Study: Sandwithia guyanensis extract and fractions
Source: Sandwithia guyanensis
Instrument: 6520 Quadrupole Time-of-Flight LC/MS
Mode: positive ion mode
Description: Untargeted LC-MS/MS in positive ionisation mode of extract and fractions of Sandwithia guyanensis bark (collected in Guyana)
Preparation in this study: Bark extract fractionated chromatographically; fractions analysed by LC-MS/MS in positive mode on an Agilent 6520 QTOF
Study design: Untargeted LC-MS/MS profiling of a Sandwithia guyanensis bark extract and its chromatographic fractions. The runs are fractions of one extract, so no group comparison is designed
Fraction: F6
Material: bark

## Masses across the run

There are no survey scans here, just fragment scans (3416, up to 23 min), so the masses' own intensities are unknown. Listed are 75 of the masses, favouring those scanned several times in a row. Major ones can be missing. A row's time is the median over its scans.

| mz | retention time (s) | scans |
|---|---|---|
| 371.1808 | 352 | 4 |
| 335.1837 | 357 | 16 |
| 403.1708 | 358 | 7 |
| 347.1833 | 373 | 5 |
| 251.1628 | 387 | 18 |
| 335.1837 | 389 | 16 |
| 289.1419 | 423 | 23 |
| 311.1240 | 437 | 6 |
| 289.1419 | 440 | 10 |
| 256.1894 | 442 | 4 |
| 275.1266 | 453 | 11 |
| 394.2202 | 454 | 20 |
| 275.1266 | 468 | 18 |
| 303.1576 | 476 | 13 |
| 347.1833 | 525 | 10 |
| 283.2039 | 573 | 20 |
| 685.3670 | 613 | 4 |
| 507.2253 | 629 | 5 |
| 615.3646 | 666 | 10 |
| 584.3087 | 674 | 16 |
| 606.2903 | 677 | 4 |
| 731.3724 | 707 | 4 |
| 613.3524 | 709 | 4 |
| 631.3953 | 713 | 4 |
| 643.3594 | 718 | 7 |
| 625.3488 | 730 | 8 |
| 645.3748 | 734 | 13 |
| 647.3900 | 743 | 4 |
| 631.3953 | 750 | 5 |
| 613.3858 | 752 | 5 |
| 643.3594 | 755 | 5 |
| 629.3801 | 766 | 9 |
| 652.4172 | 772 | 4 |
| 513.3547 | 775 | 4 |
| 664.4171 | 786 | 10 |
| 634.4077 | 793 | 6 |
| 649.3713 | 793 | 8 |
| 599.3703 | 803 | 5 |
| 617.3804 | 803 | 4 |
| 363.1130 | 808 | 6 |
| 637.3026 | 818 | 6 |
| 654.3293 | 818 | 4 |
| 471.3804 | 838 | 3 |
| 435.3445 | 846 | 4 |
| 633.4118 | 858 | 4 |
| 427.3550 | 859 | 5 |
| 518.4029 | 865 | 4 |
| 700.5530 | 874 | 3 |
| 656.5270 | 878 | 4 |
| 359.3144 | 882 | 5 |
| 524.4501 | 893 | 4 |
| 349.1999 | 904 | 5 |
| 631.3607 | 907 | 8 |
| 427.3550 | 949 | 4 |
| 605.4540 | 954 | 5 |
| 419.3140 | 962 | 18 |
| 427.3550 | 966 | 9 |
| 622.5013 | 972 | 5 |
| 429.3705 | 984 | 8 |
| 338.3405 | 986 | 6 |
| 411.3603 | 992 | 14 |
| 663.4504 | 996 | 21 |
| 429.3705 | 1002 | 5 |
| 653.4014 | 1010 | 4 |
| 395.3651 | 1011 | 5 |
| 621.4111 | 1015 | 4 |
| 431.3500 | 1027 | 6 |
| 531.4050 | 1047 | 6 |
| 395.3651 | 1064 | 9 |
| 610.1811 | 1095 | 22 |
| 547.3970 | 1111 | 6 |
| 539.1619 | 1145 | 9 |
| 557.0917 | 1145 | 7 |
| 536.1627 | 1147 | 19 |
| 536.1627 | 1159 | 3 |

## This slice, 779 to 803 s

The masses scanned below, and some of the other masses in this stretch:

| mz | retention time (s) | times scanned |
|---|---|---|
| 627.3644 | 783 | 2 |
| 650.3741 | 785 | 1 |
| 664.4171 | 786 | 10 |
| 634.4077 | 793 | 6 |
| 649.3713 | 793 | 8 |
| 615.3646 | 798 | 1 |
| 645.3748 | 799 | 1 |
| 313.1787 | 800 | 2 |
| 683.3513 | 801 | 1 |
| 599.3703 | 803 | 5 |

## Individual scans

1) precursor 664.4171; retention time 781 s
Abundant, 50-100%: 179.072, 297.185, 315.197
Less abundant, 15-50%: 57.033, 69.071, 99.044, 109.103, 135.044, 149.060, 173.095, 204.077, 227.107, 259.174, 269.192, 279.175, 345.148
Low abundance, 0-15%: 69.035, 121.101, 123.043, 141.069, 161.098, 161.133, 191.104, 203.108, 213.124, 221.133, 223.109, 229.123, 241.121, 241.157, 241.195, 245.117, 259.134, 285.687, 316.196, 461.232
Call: Fragments with one fitting formula: 161.133 C12H17+, 57.033 C3H5O+. No formula scored well. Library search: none.

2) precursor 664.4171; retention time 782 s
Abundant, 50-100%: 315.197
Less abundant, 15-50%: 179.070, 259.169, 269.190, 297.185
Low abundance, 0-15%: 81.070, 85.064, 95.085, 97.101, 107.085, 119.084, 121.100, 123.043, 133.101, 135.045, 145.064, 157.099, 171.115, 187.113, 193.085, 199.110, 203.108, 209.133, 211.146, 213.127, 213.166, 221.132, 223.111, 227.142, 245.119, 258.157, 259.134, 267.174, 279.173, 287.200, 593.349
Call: Fragments with one fitting formula: 133.101 C10H13+, 97.101 C7H13+, 81.070 C6H9+. No formula scored well. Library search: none.

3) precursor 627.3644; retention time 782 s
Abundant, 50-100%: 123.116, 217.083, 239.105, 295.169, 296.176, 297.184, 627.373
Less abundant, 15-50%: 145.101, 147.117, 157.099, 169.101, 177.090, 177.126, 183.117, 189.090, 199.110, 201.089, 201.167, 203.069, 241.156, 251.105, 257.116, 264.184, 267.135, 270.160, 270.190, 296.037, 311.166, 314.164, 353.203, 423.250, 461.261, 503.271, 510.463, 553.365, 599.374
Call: Precursor loses CO to 599.374, C2H2O3 to 553.365. Fragments with one fitting formula: 169.101 C13H13+, 147.117 C11H15+, 145.101 C11H13+, 123.116 C9H15+. No formula scored well. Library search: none.

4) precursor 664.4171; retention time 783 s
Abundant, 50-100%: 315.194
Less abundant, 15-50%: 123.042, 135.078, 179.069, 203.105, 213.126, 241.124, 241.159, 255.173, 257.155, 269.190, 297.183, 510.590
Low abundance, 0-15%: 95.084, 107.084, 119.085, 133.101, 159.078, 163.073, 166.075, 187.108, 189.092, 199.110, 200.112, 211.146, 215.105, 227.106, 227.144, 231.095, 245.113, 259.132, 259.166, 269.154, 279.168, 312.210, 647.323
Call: Fragments with one fitting formula: 133.101 C10H13+, 119.085 C9H11+. No formula scored well. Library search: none.

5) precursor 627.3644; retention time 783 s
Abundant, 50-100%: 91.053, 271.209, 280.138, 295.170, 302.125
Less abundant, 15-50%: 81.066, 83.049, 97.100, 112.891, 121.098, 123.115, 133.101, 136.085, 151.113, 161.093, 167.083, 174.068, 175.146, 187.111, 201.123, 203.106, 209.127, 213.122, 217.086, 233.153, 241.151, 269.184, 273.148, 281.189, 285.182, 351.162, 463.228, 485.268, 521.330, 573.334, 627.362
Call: Precursor loses 3 H2O to 573.334. Fragments with one fitting formula: 151.113 C10H15O+, 133.101 C10H13+, 83.049 C5H7O+. No formula scored well. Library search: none.

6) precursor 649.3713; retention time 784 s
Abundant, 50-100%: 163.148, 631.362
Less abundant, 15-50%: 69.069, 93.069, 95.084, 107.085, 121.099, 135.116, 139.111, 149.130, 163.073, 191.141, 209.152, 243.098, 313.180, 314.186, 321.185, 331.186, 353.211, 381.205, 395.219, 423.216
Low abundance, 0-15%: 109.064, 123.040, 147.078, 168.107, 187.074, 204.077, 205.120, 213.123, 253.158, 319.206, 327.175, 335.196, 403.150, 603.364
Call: Precursor loses H2O to 631.362. Best ion formula, uncertain: C39H53O8+.

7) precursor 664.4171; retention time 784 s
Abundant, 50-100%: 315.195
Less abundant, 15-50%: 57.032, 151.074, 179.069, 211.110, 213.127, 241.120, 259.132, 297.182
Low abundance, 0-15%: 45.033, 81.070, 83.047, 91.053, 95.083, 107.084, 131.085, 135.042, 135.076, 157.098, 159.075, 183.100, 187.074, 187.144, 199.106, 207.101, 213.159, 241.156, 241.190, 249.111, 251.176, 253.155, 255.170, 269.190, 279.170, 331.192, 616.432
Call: Fragments with one fitting formula: 81.070 C6H9+, 45.033 C2H5O+. No formula scored well. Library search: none.

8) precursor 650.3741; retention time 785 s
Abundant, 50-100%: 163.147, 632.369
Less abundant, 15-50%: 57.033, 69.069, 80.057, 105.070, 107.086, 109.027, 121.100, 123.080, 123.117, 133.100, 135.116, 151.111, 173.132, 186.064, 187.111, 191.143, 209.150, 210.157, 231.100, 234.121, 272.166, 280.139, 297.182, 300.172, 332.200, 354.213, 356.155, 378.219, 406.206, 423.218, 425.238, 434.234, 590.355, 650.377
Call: Precursor loses C2H4O2 to 590.355. Fragments with one fitting formula: 173.132 C13H17+, 123.117 C9H15+, 107.086 C8H11+, 105.070 C8H9+, 69.069 C5H9+. No formula scored well. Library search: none.

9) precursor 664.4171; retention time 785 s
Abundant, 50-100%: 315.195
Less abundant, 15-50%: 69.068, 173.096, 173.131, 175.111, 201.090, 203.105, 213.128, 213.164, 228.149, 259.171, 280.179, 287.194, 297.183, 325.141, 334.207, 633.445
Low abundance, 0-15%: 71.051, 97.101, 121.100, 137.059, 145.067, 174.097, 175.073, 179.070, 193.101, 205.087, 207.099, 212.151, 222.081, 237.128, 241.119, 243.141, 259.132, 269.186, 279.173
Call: Fragments with one fitting formula: 97.101 C7H13+. No formula scored well. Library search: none.

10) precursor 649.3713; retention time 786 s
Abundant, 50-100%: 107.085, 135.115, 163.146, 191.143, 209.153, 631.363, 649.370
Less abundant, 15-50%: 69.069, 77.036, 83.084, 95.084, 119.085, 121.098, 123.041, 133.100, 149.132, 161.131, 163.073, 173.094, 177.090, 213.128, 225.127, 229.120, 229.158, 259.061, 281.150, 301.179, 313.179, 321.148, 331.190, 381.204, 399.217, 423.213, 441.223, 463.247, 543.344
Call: Precursor loses H2O to 631.363. Best ion formula, uncertain: C39H53O8+. Confidence 0.61.

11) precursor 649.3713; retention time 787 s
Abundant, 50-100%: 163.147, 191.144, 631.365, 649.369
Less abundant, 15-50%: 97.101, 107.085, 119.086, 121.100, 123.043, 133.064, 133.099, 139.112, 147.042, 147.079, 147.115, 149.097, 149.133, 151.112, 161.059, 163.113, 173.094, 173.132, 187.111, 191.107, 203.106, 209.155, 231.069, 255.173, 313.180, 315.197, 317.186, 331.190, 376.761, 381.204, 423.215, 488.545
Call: Precursor loses H2O to 631.365. Fragments with one fitting formula: 173.132 C13H17+, 151.112 C10H15O+, 149.133 C11H17+, 119.086 C9H11+, 97.101 C7H13+. No formula scored well. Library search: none.

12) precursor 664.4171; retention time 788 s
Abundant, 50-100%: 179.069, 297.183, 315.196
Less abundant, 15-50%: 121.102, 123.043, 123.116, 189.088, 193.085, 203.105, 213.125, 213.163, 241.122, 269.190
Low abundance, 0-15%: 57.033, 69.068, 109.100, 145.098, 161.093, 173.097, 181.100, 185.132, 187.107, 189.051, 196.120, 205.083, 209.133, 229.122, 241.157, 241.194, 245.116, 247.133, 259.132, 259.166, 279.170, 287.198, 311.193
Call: Fragments with one fitting formula: 57.033 C3H5O+. No formula scored well. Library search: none.

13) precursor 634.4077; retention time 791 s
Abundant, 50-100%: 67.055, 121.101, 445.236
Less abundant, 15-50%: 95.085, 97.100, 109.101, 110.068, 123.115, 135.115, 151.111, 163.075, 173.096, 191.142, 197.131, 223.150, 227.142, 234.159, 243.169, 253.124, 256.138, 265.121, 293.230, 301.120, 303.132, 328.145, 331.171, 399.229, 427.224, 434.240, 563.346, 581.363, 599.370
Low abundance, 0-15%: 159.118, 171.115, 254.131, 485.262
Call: Best ion formula, uncertain: C39H56NO6+. Confidence 0.54.

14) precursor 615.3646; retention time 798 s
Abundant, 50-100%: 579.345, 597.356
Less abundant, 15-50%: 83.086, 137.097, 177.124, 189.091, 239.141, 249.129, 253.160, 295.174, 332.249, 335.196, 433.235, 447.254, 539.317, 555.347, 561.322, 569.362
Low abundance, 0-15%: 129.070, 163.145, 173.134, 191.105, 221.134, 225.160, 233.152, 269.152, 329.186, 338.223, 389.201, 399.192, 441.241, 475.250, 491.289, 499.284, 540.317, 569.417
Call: Precursor loses H2O to 597.356, 2 H2O to 579.345, CH2O2 to 569.362, C2H4O2 to 555.347. Fragments with one fitting formula: 163.145 C7H19N2O2+, 129.070 C10H9+, 83.086 C6H11+. No formula scored well. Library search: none.

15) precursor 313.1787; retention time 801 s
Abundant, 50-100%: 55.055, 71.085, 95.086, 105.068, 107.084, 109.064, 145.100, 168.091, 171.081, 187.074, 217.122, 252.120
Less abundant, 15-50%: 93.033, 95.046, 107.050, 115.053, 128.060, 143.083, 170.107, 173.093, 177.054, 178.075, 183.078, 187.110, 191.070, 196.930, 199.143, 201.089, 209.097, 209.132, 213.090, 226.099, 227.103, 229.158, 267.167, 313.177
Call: Composition C20H25O3+; not identified further. Confidence 0.97.

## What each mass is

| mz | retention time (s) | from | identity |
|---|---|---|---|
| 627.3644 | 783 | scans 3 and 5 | unlabelled |
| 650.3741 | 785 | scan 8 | unlabelled |
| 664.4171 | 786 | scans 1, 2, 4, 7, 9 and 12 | unlabelled |
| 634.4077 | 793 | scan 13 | tentatively C39H56NO6+ |
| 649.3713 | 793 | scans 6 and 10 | tentatively C39H53O8+ |
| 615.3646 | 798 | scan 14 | unlabelled |
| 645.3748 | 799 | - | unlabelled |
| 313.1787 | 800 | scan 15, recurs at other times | C20H25O3+ (perhaps background, or a peak's tail) |
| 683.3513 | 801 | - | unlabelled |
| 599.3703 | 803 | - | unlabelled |